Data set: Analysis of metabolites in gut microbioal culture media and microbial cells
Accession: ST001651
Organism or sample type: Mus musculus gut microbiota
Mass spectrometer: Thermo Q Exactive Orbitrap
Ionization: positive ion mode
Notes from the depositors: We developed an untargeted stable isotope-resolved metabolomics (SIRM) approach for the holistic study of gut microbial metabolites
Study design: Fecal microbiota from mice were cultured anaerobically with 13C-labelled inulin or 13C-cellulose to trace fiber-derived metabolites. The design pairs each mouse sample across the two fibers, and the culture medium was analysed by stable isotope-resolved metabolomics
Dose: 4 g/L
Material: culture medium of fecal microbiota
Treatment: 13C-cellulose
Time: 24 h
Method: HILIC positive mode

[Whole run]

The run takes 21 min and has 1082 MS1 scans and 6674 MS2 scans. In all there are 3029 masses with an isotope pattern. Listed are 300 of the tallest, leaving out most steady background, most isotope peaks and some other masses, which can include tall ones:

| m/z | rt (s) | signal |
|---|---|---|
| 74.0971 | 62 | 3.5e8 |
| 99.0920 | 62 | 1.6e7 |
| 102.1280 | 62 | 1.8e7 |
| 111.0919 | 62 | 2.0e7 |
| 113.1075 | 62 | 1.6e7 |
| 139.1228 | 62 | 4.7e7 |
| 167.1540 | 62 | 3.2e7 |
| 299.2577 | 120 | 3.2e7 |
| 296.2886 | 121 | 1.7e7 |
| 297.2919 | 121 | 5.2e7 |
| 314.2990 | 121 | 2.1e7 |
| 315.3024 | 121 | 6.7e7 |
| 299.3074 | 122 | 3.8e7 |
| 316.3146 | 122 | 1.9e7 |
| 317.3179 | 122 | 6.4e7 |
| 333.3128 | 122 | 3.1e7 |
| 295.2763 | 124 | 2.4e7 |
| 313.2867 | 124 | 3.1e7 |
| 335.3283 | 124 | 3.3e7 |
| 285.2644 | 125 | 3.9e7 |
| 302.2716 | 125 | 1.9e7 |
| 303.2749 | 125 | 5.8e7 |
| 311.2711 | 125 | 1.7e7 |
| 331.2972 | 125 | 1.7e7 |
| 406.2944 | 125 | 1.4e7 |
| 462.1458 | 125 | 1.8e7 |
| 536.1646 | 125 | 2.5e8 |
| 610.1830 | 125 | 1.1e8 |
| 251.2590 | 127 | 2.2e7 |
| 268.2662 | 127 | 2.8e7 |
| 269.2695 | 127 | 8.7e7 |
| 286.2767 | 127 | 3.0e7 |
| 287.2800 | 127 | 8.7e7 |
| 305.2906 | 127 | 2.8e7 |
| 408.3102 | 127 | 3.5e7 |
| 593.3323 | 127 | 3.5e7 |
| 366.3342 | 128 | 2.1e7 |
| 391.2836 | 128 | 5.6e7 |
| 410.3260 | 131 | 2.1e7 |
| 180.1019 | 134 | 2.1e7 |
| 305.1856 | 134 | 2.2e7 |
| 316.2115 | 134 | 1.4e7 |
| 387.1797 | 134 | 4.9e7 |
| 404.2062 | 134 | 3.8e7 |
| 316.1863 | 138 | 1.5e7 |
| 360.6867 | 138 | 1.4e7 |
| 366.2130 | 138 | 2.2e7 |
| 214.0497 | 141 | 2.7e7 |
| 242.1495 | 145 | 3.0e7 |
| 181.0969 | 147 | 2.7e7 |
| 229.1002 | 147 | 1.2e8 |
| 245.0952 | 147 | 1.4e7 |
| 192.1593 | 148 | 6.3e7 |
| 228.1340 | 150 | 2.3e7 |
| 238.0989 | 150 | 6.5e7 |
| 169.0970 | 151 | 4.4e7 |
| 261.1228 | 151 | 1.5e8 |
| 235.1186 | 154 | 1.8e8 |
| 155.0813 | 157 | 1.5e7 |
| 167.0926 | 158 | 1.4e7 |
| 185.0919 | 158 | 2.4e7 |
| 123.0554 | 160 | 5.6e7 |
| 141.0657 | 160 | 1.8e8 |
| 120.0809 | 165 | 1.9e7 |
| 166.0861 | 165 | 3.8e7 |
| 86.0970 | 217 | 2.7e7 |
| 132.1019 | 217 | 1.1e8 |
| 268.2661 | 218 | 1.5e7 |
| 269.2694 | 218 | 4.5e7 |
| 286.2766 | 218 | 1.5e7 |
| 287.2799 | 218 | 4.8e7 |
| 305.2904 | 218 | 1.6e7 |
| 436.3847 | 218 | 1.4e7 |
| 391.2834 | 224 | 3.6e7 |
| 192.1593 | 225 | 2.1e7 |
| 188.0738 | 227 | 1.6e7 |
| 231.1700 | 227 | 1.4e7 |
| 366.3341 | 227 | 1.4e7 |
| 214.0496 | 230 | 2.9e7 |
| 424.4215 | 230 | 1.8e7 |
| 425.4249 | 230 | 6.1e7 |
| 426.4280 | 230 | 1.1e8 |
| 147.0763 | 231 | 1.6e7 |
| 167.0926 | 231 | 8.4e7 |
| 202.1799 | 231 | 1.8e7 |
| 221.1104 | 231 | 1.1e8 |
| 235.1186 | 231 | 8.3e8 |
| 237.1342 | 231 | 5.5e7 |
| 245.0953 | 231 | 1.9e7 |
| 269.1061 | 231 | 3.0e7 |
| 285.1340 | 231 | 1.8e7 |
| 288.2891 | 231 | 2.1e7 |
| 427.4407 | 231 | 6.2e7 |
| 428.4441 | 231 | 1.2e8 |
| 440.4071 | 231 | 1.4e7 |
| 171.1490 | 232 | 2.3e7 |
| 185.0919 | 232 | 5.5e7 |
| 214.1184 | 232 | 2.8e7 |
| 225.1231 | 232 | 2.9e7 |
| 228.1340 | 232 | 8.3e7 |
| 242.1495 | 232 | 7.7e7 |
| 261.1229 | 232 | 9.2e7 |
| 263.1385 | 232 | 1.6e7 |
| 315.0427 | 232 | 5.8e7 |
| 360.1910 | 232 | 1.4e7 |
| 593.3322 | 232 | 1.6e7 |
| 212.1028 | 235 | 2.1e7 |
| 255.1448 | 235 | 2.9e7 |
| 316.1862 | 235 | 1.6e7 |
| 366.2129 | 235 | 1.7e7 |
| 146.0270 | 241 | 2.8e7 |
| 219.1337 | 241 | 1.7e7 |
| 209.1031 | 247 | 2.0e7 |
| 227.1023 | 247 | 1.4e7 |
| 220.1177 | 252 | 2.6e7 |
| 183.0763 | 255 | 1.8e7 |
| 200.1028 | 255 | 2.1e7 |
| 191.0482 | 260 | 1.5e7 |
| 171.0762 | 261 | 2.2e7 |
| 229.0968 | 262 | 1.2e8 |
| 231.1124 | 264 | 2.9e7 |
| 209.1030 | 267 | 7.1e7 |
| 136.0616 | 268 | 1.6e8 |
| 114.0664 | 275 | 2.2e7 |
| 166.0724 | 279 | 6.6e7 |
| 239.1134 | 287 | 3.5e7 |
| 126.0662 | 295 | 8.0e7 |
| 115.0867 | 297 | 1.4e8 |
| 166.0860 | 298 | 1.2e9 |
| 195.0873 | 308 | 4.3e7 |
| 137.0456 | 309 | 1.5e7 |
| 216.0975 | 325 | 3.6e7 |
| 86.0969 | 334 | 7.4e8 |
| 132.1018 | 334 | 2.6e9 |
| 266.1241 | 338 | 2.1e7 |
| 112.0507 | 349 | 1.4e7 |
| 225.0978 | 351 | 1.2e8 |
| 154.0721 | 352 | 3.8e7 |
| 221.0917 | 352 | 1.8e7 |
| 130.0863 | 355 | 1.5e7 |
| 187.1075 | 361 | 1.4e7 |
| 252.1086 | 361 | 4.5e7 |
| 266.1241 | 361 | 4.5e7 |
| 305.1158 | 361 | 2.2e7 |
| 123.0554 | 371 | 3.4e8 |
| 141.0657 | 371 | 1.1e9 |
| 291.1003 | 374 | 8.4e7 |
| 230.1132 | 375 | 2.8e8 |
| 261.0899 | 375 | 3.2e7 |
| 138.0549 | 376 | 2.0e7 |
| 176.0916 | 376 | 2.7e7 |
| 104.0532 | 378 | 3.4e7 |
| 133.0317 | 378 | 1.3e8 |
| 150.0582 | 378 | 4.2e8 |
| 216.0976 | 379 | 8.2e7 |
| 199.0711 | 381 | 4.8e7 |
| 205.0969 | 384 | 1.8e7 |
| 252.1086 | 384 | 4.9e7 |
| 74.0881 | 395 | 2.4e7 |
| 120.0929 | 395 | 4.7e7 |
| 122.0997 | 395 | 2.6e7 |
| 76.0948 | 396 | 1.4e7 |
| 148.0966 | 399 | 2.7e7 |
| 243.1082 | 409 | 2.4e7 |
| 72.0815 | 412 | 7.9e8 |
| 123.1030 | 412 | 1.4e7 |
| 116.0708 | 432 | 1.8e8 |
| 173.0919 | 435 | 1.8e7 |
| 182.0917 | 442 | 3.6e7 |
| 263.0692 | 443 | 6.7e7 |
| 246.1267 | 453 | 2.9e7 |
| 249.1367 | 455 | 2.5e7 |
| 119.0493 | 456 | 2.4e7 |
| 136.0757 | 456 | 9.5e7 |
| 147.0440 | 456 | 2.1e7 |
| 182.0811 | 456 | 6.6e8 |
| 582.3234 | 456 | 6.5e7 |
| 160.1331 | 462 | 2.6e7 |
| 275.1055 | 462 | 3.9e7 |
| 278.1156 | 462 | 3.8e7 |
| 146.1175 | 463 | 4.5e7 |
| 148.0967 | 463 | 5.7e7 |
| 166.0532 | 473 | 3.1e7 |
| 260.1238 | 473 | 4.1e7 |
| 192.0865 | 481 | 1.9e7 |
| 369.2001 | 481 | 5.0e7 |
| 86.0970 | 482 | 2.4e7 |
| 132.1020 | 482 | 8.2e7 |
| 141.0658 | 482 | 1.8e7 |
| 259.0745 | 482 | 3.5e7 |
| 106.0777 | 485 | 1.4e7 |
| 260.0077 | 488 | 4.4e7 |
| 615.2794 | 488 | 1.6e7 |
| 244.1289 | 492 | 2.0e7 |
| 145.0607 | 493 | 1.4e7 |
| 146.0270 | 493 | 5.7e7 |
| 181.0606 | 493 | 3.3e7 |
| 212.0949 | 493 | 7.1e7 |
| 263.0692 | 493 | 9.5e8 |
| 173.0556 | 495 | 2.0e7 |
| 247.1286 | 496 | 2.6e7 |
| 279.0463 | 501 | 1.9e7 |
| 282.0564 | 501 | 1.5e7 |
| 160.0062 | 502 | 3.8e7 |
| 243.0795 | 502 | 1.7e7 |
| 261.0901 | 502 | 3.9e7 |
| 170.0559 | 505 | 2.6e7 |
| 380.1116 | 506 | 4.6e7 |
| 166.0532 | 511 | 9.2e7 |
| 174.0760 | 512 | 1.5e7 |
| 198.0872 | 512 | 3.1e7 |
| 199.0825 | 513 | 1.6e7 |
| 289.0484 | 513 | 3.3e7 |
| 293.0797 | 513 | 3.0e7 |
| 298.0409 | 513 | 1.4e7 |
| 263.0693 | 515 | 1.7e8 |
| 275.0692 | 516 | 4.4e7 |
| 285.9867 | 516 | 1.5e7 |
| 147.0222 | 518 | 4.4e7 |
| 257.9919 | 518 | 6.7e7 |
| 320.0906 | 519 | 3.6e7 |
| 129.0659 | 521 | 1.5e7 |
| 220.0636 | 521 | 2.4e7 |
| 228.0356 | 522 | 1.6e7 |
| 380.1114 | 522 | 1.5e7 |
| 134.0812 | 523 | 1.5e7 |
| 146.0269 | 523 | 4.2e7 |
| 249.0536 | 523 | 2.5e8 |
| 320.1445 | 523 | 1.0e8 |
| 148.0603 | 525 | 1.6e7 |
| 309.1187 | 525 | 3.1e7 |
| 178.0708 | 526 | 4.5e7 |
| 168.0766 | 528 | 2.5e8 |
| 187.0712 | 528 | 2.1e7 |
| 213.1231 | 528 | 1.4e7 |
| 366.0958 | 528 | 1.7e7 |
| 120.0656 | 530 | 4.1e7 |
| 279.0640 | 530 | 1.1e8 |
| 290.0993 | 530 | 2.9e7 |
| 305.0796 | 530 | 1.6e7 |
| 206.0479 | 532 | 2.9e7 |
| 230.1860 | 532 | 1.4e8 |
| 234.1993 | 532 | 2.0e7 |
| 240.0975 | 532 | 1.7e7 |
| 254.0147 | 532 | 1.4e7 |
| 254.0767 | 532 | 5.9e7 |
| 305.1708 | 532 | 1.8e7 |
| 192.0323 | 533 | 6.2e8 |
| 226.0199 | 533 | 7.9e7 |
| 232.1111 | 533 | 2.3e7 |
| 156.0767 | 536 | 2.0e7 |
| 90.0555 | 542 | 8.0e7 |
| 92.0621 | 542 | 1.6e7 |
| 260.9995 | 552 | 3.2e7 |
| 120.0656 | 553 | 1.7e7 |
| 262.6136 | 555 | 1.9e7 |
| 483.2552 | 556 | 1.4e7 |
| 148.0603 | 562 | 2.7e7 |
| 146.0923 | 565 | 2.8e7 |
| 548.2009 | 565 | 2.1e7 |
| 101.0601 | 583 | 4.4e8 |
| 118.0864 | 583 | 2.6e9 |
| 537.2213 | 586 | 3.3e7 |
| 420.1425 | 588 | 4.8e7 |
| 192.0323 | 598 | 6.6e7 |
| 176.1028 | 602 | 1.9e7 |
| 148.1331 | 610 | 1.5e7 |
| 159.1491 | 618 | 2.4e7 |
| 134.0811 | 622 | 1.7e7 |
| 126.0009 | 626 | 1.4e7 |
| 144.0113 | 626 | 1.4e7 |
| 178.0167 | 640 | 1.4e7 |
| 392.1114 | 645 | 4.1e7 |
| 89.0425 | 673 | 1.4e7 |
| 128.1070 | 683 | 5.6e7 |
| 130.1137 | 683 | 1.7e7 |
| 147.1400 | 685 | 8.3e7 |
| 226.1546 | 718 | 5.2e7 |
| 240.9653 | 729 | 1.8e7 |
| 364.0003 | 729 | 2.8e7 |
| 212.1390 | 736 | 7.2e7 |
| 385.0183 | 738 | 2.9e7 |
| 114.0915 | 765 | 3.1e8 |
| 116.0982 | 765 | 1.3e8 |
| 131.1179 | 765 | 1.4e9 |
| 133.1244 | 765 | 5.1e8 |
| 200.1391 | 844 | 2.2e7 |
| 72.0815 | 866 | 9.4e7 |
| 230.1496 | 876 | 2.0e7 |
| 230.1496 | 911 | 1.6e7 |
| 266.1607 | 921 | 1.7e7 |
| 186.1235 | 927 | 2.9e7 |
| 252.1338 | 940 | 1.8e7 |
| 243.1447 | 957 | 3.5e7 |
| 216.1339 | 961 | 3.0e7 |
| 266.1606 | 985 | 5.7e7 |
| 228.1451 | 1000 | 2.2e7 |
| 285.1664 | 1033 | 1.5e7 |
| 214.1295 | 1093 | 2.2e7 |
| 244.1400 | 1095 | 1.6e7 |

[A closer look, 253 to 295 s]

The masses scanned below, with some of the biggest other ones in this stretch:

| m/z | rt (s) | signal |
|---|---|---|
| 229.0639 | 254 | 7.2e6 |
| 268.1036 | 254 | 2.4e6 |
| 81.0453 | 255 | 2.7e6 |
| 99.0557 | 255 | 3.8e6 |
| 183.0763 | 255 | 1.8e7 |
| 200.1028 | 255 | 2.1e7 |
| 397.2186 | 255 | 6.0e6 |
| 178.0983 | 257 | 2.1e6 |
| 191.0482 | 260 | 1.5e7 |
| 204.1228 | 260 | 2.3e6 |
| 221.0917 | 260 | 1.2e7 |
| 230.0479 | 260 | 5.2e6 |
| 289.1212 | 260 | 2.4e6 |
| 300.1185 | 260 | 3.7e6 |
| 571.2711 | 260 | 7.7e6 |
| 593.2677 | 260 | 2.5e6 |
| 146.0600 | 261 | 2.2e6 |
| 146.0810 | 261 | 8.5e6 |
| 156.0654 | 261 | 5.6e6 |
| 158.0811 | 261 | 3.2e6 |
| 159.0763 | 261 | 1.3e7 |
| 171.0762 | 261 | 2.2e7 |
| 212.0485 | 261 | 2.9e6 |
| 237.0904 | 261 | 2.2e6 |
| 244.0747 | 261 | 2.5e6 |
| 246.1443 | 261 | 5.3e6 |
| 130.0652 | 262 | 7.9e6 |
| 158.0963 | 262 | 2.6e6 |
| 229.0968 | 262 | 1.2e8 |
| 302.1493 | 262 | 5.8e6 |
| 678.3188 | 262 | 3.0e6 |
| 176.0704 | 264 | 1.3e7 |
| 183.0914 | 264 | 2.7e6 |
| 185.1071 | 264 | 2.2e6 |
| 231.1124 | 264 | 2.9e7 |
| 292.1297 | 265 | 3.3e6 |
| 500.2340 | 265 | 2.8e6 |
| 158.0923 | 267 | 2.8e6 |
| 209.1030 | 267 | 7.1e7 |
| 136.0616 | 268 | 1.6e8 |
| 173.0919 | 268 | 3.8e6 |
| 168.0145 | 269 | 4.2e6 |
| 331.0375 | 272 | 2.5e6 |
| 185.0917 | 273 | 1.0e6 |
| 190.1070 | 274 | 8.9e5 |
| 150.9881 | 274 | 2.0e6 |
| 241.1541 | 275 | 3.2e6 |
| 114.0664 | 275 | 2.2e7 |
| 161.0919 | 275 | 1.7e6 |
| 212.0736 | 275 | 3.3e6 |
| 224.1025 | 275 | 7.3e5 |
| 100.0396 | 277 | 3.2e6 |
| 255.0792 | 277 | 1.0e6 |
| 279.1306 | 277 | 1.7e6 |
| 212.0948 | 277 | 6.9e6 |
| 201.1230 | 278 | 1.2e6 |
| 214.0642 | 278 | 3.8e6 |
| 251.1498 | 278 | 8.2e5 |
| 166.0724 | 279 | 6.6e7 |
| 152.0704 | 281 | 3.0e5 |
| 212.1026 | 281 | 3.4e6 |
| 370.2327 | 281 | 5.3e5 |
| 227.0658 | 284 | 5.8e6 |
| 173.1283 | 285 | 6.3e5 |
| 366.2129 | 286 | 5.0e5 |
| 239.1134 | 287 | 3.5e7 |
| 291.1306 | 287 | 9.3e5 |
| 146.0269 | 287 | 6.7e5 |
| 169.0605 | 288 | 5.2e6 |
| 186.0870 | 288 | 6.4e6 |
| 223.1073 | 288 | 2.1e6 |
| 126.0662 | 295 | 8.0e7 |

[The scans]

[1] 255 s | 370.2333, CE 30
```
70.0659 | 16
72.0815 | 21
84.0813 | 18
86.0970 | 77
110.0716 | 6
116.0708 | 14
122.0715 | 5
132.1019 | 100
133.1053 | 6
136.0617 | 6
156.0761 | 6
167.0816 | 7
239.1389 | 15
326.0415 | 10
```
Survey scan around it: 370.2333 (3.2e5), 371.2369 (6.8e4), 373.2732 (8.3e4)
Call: Best ion formula, uncertain: C18H32N3O5+.
Peak assignments: 70.0659 C4H8N+ | 72.0815 C4H10N+ | 84.0813 C5H10N+ | 86.0970 C5H12N+ | 110.0716 C5H8N3+ | 116.0708 C5H10NO2+ | 122.0715 C6H8N3+ | 132.1019 C6H14NO2+ | 156.0761 C6H10N3O2+ | 167.0816 C8H11N2O2+ | 239.1389 C12H19N2O3+

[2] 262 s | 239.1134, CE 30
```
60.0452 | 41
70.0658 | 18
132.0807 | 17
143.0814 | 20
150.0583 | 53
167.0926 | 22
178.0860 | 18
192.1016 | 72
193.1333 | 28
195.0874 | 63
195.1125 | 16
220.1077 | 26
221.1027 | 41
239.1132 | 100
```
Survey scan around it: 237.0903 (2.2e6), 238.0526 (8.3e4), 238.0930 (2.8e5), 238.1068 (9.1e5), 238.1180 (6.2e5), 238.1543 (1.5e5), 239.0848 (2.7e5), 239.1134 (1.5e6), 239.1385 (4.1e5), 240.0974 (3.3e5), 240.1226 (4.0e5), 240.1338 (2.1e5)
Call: Likely formula C10H14N4O3 ([M+H]+, ion C10H15N4O3+). Likely class: Carboxylic acids and derivatives. A better scan would help confirm this.
Chance of each structure for C10H14N4O3 [M+H]+: CC(O)C1NC(=O)C(Cc2cnc[nH]2)NC1=O (in silico), p=15% | other, p=85%
Peak assignments: 60.0452 C2H6NO+ | 70.0658 C4H8N+ | 132.0807 C9H10N+ | 143.0814 C6H11N2O2+ (loss of C4H4N2O) | 167.0926 C7H11N4O+ (loss of C3H4O2) | 192.1016 C9H12N4O+• | 195.0874 C8H11N4O2+ (loss of C2H4O) | 221.1027 C10H13N4O2+ (loss of H2O) | 239.1132 precursor

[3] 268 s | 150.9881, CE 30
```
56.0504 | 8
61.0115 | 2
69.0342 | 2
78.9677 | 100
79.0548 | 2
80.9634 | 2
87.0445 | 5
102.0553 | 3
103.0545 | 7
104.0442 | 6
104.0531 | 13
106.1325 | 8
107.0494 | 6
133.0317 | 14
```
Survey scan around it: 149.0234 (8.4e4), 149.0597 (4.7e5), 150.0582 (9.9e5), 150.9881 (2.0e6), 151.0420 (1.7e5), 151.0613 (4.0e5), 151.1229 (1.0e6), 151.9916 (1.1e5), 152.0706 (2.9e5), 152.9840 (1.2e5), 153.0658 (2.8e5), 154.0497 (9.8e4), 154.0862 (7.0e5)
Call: Best ion formula, uncertain: C4H7O2S2+.
Peak assignments: 78.9677 CH3S2+ (loss of C3H4O2) | 87.0445 C4H7O2+ (loss of S2)

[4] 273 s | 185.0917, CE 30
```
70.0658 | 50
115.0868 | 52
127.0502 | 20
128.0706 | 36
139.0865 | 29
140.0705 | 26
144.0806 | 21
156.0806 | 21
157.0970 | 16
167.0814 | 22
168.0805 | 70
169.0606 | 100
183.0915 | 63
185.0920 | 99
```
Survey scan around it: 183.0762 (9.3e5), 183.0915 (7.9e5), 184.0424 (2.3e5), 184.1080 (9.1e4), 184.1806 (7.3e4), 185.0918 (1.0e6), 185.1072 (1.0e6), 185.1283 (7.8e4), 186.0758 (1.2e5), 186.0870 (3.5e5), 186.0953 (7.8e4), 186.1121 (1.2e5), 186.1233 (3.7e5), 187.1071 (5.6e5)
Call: Ion formula C8H13N2O3+; adduct and structure open.
Peak assignments: 70.0658 C4H8N+ | 115.0868 C5H11N2O+ (loss of C3H2O2) | 127.0502 C5H7N2O2+ (loss of C3H6O) | 128.0706 C6H10NO2+ (loss of C2H3NO) | 139.0865 C7H11N2O+ (loss of CH2O2) | 140.0705 C7H10NO2+ (loss of CH3NO) | 157.0970 C7H13N2O2+ (loss of CO) | 167.0814 C8H11N2O2+ (loss of H2O) | 169.0606 C7H9N2O3+ (loss of CH4) | 185.0920 precursor

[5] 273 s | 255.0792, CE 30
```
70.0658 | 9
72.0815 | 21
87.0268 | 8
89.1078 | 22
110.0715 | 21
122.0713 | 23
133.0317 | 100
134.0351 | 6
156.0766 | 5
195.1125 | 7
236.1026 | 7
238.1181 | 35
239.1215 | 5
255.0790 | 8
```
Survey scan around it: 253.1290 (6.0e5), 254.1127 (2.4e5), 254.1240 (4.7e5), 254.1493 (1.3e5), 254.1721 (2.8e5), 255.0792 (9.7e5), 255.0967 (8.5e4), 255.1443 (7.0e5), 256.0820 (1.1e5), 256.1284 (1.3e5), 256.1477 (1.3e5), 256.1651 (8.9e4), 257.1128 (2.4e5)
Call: Fragments with one fitting formula: 72.0815 C4H10N+, 70.0658 C4H8N+.

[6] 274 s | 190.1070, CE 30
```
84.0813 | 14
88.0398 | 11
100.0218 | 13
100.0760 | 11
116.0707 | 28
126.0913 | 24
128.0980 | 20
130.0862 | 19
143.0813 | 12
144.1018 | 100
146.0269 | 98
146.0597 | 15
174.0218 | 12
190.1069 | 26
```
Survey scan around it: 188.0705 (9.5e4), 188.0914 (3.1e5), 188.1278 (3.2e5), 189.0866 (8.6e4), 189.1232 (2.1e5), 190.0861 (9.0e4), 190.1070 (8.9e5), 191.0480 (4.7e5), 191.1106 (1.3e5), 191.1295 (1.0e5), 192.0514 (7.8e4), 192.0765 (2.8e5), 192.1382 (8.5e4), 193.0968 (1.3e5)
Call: Ion formula C8H16NO4+; adduct and structure open. Likely class: Carboxylic acids and derivatives.
Peak assignments: 84.0813 C5H10N+ | 88.0398 C3H6NO2+ | 100.0760 C5H10NO+ (loss of C3H6O3) | 116.0707 C5H10NO2+ (loss of C3H6O2) | 126.0913 C7H12NO+ (loss of CH2O2 + H2O) | 130.0862 C6H12NO2+ (loss of C2H4O2) | 144.1018 C7H14NO2+ (loss of CH2O2) | 190.1069 precursor

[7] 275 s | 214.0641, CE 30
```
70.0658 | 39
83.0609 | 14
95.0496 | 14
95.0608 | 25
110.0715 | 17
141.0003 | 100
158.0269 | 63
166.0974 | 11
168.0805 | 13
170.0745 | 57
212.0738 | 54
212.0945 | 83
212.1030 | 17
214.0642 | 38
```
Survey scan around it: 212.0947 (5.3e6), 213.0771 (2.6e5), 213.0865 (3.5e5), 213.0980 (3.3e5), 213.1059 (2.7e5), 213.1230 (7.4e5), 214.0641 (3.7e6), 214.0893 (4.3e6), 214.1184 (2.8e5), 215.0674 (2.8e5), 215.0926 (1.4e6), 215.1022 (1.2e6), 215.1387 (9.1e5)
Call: Best ion formula, uncertain: C8H12N3O2S+. The call may need more than this one scan. The spectrum may be mixed.
Chance of each structure for C8H11N3O2S [M+H]+: O=C(O)C1CSC(Cc2cnc[nH]2)N1 (in silico), p=13% | O=C(O)C1(Cc2cnc[nH]2)NCCS1, p=3% | other, p=84%
Peak assignments: 70.0658 C4H8N+ | 83.0609 C4H7N2+ | 95.0496 C6H7O+ | 95.0608 C5H7N2+ | 110.0715 C5H8N3+ | 141.0003 C6H5O2S+ (loss of C2H7N3) | 158.0269 C6H8NO2S+ (loss of C2H4N2) | 166.0974 C8H12N3O+ (loss of OS) | 170.0745 C7H12N3S+ (loss of CO2) | 214.0642 precursor

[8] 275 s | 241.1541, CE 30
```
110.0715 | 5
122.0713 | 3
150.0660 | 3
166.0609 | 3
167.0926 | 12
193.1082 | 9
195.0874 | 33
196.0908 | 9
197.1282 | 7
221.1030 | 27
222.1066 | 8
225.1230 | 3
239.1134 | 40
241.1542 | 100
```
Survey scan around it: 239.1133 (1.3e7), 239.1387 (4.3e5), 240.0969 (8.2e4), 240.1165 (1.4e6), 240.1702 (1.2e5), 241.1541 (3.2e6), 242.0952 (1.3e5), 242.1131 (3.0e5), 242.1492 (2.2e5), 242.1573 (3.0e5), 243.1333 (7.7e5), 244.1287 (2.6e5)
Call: Best ion formula, uncertain: C12H21N2O3+. The call may need more than this one scan.

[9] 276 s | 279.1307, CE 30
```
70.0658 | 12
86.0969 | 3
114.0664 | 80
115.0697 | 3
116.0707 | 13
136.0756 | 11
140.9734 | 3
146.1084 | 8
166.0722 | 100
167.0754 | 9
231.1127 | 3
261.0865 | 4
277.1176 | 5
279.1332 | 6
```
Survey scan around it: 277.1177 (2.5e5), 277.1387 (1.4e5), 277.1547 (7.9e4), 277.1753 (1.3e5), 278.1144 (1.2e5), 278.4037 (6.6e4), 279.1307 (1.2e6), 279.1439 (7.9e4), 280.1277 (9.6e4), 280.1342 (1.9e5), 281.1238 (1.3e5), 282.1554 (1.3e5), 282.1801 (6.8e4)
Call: Fragments with one fitting formula: 116.0707 C5H10NO2+, 70.0658 C4H8N+.

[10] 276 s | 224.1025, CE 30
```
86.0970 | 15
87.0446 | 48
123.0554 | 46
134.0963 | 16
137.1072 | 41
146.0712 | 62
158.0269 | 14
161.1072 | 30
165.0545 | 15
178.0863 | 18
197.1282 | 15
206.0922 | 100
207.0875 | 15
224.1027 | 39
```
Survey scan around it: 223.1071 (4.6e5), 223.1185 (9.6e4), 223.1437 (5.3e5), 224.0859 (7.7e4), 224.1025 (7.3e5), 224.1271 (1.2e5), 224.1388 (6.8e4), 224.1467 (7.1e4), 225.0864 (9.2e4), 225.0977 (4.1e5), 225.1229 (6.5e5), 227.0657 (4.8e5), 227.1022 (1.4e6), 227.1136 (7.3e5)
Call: Best ion formula, uncertain: C10H14N3O3+. The call may need more than this one scan.
Peak assignments: 87.0446 C4H7O2+ | 123.0554 C6H7N2O+ | 134.0963 C9H12N+ (loss of CH2N2O3) | 137.1072 C8H13N2+ (loss of C2HNO3) | 146.0712 C8H8N3+ (loss of C2H6O3) | 165.0545 C9H9O3+ (loss of CH5N3) | 206.0922 C10H12N3O2+ (loss of H2O) | 224.1027 precursor

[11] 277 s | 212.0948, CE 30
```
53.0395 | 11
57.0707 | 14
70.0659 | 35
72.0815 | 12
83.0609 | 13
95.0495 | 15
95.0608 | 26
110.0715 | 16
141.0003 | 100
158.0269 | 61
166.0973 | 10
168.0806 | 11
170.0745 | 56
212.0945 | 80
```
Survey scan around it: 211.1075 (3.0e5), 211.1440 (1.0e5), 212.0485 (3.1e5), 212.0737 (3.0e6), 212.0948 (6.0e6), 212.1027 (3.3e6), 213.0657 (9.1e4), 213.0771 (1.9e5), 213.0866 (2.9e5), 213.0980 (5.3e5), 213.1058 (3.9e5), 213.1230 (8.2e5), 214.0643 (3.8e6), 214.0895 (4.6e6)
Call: Best ion formula, uncertain: C7H18NO4S+. The call may need more than this one scan. Much of the strong signal is not assigned to this ion. The spectrum may be mixed.

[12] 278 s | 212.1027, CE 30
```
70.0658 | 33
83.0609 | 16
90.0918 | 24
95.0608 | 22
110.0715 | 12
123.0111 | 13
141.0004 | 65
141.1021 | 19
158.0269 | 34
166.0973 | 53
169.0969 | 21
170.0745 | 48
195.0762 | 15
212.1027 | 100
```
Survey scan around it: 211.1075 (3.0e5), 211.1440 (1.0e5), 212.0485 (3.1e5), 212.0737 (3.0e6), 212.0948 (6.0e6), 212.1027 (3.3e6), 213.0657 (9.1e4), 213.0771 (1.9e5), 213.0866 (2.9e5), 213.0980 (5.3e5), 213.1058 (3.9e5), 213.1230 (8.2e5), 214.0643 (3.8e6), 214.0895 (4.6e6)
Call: Losses from the precursor: HNCO to 169.0969, CH2O2 to 166.0973. Fragments with one fitting formula: 166.0973 C8H12N3O+, 95.0608 C5H7N2+, 90.0918 C4H12NO+, 83.0609 C4H7N2+, 70.0658 C4H8N+. The spectrum may be mixed.

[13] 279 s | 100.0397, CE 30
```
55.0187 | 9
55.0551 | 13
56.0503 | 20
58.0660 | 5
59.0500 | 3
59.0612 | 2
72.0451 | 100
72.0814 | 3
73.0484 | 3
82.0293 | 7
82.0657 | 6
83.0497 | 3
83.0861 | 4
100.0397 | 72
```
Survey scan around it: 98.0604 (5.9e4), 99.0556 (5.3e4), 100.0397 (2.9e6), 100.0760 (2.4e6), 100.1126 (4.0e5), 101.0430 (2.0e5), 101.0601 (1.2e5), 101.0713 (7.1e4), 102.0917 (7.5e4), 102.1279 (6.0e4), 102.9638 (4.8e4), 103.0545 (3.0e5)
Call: Likely formula C4H5NO2 ([M+H]+, ion C4H6NO2+).
Chance of each structure for C4H5NO2 [M+H]+: Succinimide, O=C1CCC(=O)N1, p=49% | 5-iminooxolan-2-one, N=C1CCC(=O)O1, p=12% | other, p=39%
Peak assignments: 55.0187 C3H3O+ (loss of CH3NO) | 56.0503 C3H6N+ (loss of CO2) | 72.0451 C3H6NO+ (loss of CO) | 82.0293 C4H4NO+ (loss of H2O) | 100.0397 precursor

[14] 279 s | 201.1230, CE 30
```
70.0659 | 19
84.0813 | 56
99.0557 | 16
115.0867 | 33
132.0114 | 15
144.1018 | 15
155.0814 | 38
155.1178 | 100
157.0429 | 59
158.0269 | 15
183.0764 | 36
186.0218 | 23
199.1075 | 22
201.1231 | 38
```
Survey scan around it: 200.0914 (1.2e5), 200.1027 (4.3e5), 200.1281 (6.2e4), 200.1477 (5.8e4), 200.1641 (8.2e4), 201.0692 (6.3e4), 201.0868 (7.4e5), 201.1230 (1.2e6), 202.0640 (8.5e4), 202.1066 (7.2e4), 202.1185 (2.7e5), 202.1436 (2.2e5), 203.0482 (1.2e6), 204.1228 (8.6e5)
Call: Likely formula C9H16N2O3 ([M+H]+, ion C9H17N2O3+). Likely class: Carboxylic acids and derivatives.
Peak assignments: 70.0659 C4H8N+ | 84.0813 C5H10N+ | 99.0557 C4H7N2O+ | 115.0867 C5H11N2O+ (loss of C4H6O2) | 144.1018 C7H14NO2+ (loss of C2H3NO) | 155.0814 C7H11N2O2+ (loss of C2H6O) | 155.1178 C8H15N2O+ (loss of CH2O2) | 201.1231 precursor

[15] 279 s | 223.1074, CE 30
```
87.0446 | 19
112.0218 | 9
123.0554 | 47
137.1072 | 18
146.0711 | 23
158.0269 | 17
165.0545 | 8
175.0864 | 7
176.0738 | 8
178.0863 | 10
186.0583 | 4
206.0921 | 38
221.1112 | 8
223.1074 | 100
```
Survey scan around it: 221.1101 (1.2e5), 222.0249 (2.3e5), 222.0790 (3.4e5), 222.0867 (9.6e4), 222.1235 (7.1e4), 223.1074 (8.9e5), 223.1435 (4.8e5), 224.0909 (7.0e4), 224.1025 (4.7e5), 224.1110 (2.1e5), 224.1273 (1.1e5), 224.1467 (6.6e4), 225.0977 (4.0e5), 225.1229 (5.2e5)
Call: Ion formula C11H15N2O3+; adduct and structure open. This ion alone may not settle the call.
Peak assignments: 87.0446 C4H7O2+ | 123.0554 C6H7N2O+ | 137.1072 C8H13N2+ (loss of C3H2O3) | 165.0545 C9H9O3+ (loss of C2H6N2) | 175.0864 C10H11N2O+ (loss of CH4O2) | 178.0863 C10H12NO2+ (loss of CH3NO) | 223.1074 precursor

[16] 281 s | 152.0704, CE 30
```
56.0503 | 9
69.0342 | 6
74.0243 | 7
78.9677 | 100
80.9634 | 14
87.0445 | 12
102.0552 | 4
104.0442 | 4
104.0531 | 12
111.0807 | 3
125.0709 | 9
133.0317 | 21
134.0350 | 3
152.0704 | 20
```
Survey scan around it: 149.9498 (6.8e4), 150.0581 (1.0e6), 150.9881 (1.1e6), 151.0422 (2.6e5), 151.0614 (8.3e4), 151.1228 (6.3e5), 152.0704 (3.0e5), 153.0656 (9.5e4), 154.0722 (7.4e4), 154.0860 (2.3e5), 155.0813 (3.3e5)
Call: Ion formula C8H10NO2+; adduct and structure open. Much of the strong signal is not assigned to this ion.

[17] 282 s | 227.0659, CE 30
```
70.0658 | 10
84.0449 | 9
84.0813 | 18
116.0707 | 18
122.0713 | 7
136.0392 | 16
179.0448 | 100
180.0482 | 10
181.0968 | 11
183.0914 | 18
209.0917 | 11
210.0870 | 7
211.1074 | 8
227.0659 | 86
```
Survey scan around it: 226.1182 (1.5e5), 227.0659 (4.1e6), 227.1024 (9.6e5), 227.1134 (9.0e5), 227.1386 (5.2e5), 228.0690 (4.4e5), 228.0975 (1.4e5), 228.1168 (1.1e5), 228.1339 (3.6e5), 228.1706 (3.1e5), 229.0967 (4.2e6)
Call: Tentatively O=c1ccn2c(n1)OC1C(O)C(CO)OC12 or a related isomer (C9H10N2O5, [M+H]+).
Chance of each structure for C9H10N2O5 [M+H]+: O=c1ccn2c(n1)OC1C(O)C(CO)OC12, p=25% | O=c1ccn2c(n1)OC1C(CO)OC2C1O, p=5% | other, p=70%
Peak assignments: 70.0658 C4H8N+ | 84.0449 C4H6NO+ | 136.0392 C7H6NO2+ (loss of C2H5NO3) | 179.0448 C8H7N2O3+ (loss of CH4O2) | 227.0659 precursor

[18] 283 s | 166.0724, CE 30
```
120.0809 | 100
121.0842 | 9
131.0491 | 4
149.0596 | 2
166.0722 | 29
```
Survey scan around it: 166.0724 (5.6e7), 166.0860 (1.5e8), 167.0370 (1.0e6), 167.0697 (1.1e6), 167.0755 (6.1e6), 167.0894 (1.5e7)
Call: Best ion formula, uncertain: C6H8N5O+. Much of the strong signal is not assigned to this ion. The spectrum may be mixed.

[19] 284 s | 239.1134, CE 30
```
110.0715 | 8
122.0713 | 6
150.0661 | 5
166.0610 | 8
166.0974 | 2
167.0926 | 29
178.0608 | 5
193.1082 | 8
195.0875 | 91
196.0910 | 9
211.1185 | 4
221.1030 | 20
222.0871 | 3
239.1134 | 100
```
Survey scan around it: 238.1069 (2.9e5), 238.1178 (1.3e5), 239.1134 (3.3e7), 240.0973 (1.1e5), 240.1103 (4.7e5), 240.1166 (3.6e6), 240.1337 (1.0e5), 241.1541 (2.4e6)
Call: Likely formula C10H14N4O3 ([M+H]+, ion C10H15N4O3+). Likely class: Carboxylic acids and derivatives.
Chance of each structure for C10H14N4O3 [M+H]+: CC(O)C1NC(=O)C(Cc2cnc[nH]2)NC1=O (in silico), p=16% | other, p=84%
Peak assignments: 110.0715 C5H8N3+ | 122.0713 C6H8N3+ | 150.0661 C7H8N3O+ (loss of C3H7NO2) | 166.0610 C7H8N3O2+ (loss of C3H7NO) | 167.0926 C7H11N4O+ (loss of C3H4O2) | 178.0608 C8H8N3O2+ (loss of C2H7NO) | 193.1082 C9H13N4O+ (loss of CH2O2) | 195.0875 C8H11N4O2+ (loss of C2H4O) | 211.1185 C9H15N4O2+ (loss of CO) | 221.1030 C10H13N4O2+ (loss of H2O) | 239.1134 precursor

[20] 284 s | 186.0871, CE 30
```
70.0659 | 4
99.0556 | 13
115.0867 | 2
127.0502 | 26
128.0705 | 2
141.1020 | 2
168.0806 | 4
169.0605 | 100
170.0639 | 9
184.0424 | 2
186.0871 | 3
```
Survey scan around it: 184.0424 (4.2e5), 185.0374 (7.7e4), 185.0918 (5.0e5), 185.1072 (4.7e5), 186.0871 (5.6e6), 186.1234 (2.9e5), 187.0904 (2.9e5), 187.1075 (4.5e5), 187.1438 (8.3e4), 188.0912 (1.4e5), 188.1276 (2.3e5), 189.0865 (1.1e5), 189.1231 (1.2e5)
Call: Ion formula C7H12N3O3+; adduct and structure open.
Chance of each structure for C7H11N3O3 [M+H]+: 2-(5-methyl-3,6-dioxopiperazin-2-yl)acetamide, CC1NC(=O)C(CC(N)=O)NC1=O, p=13% | other, p=87%
Peak assignments: 70.0659 C4H8N+ | 99.0556 C4H7N2O+ (loss of C3H5NO2) | 127.0502 C5H7N2O2+ (loss of C2H5NO) | 169.0605 C7H9N2O3+ (loss of NH3) | 186.0871 precursor

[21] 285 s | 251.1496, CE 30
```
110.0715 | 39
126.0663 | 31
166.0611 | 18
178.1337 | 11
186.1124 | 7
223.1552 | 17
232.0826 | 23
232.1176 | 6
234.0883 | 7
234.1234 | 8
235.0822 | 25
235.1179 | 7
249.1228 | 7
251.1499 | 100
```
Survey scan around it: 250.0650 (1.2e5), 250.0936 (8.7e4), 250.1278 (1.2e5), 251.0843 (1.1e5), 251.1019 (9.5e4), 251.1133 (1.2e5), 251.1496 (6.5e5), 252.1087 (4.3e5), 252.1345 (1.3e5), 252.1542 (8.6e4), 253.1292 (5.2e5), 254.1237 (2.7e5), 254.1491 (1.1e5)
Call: Best ion formula, uncertain: C12H19N4O2+.
Peak assignments: 110.0715 C5H8N3+ | 126.0663 C5H8N3O+ | 166.0611 C7H8N3O2+ (loss of C5H11N) | 178.1337 C10H16N3+ (loss of C2H3NO2) | 223.1552 C11H19N4O+ (loss of CO) | 234.1234 C12H16N3O2+ (loss of NH3) | 251.1499 precursor

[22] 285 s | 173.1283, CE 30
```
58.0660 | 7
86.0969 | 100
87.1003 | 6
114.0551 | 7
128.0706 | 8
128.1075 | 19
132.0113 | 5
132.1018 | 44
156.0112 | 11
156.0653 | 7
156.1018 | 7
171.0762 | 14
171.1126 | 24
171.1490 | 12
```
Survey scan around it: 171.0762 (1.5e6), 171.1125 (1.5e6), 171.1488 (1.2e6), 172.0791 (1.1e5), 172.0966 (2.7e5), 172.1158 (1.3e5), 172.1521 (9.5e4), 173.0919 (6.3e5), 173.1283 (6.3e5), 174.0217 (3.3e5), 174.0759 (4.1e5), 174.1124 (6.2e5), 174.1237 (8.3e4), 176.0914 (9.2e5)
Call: Ion formula C8H17N2O2+; adduct and structure open. Likely class: Carboxylic acids and derivatives.
Peak assignments: 58.0660 C3H8N+ | 86.0969 C5H12N+ (loss of C3H5NO2) | 114.0551 C5H8NO2+ (loss of C3H9N) | 128.0706 C6H10NO2+ (loss of C2H7N) | 128.1075 C7H14NO+ (loss of CH3NO) | 132.1018 C6H14NO2+ (loss of C2H3N) | 156.1018 C8H14NO2+ (loss of NH3)

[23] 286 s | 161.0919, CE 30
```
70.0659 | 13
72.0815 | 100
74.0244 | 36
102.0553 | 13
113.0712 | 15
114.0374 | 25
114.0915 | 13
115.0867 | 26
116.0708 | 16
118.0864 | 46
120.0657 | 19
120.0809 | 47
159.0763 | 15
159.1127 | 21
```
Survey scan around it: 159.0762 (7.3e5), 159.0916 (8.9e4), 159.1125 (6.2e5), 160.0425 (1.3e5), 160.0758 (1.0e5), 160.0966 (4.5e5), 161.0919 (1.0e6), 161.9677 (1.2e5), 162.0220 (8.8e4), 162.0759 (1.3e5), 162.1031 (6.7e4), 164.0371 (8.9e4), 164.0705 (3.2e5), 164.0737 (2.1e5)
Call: Likely formula C6H12N2O3 ([M+H]+, ion C6H13N2O3+). Likely class: Carboxylic acids and derivatives.
Chance of each structure for C6H12N2O3 [M+H]+: N-carbamoyl-valine, CC(C)C(NC(N)=O)C(=O)O, p=39% | 2-amino-2-(butanoylamino)acetic acid, CCCC(=O)NC(N)C(=O)O, p=4% | other, p=57%
Peak assignments: 70.0659 C4H8N+ (loss of C2H5NO3) | 72.0815 C4H10N+ (loss of C2H3NO3) | 74.0244 C2H4NO2+ (loss of C4H9NO) | 102.0553 C4H8NO2+ (loss of C2H5NO) | 113.0712 C5H9N2O+ (loss of CH4O2) | 115.0867 C5H11N2O+ (loss of CH2O2) | 116.0708 C5H10NO2+ (loss of CH3NO) | 118.0864 C5H12NO2+ (loss of HNCO) | 120.0657 C4H10NO3+ (loss of C2H3N)

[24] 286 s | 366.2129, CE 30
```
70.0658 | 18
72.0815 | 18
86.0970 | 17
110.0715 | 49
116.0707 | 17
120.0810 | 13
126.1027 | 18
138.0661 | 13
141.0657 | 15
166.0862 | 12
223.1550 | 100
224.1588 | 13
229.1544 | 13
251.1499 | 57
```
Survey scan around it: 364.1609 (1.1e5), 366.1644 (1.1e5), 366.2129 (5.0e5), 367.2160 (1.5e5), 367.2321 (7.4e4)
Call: Likely formula C17H27N5O4 ([M+H]+, ion C17H28N5O4+). Likely class: Carboxylic acids and derivatives.
Peak assignments: 70.0658 C4H8N+ | 72.0815 C4H10N+ | 86.0970 C5H12N+ | 110.0715 C5H8N3+ | 116.0707 C5H10NO2+ | 120.0810 C8H10N+ | 126.1027 C6H12N3+ | 138.0661 C6H8N3O+ | 141.0657 C6H9N2O2+ | 166.0862 C9H12NO2+ | 223.1550 C11H19N4O+ | 229.1544 C11H21N2O3+ | 251.1499 C12H19N4O2+

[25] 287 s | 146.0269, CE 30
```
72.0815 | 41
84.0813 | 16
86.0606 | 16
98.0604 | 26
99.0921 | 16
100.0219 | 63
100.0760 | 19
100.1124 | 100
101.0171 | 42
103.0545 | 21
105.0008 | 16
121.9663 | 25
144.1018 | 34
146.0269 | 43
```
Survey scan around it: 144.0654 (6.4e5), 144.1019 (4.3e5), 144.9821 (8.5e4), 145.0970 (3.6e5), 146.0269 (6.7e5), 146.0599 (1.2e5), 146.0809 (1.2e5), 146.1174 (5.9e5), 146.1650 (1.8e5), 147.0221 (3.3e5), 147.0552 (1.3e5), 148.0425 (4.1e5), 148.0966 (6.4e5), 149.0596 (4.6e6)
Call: Likely formula C5H7NO2S ([M+H]+, ion C5H8NO2S+). Much of the strong signal is not assigned to this ion. The spectrum may be mixed.

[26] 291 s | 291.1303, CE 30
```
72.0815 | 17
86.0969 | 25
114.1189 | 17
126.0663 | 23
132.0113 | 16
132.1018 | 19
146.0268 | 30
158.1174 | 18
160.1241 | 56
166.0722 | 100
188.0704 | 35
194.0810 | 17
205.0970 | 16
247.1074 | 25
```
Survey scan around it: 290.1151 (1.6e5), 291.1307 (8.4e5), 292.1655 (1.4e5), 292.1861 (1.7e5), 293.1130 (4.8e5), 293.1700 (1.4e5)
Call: Fragments with one fitting formula: 126.0663 C5H8N3O+, 86.0969 C5H12N+, 72.0815 C4H10N+.

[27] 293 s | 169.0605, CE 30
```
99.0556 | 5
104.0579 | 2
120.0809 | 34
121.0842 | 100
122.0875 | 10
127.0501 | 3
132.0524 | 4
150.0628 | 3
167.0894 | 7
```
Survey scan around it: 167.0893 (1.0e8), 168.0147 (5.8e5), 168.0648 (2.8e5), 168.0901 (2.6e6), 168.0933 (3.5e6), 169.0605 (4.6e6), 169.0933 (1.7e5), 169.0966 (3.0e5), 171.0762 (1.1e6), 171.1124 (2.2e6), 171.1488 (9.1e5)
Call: Elutes with scan 20, which has this ion among its fragments, so it may be a piece formed before the scan. From this scan alone: Ion formula C7H9N2O3+; adduct and structure open. A better scan would help confirm this. Much of the strong signal is not assigned to this ion.

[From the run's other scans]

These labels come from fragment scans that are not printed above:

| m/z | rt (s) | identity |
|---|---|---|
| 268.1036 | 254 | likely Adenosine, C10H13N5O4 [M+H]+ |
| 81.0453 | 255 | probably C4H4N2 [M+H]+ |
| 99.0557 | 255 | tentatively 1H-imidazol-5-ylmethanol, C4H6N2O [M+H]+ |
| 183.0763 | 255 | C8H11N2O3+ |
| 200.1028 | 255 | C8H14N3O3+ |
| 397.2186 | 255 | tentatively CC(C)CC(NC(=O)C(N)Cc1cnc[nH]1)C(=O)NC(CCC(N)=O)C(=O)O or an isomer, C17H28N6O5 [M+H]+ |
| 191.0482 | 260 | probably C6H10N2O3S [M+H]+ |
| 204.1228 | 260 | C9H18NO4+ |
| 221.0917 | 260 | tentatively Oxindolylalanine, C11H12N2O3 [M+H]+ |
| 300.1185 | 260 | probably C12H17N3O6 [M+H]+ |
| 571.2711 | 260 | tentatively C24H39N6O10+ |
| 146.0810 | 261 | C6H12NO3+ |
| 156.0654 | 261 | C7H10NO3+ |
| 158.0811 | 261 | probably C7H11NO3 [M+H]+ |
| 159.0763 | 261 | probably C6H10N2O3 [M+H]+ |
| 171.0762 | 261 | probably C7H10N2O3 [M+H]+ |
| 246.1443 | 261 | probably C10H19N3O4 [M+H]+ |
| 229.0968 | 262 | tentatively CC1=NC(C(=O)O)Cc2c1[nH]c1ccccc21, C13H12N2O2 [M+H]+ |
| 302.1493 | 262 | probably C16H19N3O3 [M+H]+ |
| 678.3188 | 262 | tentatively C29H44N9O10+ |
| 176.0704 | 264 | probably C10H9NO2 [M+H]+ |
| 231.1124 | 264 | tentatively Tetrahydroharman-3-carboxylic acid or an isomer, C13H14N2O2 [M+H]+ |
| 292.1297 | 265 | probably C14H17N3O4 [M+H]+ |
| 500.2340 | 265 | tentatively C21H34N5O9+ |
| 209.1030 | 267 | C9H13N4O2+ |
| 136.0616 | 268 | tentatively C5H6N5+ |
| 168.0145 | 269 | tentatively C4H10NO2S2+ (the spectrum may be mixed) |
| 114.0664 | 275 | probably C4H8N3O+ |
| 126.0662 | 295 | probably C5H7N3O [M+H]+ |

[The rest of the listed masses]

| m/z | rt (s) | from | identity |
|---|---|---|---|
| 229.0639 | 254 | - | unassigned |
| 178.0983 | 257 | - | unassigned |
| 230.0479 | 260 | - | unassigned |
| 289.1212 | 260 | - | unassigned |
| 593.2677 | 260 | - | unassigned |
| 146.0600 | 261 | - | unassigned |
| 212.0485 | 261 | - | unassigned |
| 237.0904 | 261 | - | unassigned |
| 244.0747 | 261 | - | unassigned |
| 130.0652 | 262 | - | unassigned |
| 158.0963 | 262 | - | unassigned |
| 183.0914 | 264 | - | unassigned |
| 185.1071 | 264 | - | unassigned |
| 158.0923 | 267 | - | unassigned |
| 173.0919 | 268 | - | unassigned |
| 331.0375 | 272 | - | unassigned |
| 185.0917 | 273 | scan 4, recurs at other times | C8H13N2O3+ (perhaps background, or a peak's tail) |
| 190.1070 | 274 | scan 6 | C8H16NO4+ |
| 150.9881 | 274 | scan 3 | tentatively C4H7O2S2+ |
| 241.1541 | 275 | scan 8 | tentatively C12H21N2O3+ |
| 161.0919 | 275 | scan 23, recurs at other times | probably C6H12N2O3 [M+H]+ (perhaps background, or a peak's tail) |
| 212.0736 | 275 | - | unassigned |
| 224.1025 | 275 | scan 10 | tentatively C10H14N3O3+ |
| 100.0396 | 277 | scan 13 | probably C4H5NO2 [M+H]+ |
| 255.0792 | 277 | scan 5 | unassigned |
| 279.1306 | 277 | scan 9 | unassigned |
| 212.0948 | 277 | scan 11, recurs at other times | tentatively C7H18NO4S+ (the spectrum may be mixed) (perhaps background, or a peak's tail) |
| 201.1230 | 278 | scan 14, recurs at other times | probably C9H16N2O3 [M+H]+ (perhaps background, or a peak's tail) |
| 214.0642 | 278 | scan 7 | tentatively C8H12N3O2S+ (the spectrum may be mixed) |
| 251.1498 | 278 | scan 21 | tentatively C12H19N4O2+ |
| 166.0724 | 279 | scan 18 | tentatively C6H8N5O+ (the spectrum may be mixed) |
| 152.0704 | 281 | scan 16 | probably C8H10NO2+ (the spectrum may be mixed) |
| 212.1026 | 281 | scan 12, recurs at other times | unassigned (perhaps background, or a peak's tail) |
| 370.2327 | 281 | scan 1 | tentatively C18H32N3O5+ |
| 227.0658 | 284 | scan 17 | tentatively O=c1ccn2c(n1)OC1C(O)C(CO)OC12 or an isomer, C9H10N2O5 [M+H]+ |
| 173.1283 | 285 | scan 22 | C8H17N2O2+ |
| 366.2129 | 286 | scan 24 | probably C17H27N5O4 [M+H]+ |
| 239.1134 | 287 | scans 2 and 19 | probably C10H14N4O3 [M+H]+ |
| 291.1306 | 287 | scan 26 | unassigned |
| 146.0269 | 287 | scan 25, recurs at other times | probably C5H7NO2S [M+H]+ (the spectrum may be mixed) (perhaps background, or a peak's tail) |
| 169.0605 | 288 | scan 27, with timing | C7H9N2O3+, probably an in-source fragment of the molecule that gives 186.0870 (C7H12N3O3+) |
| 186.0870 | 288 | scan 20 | C7H12N3O3+ |
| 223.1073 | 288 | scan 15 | probably C11H15N2O3+ |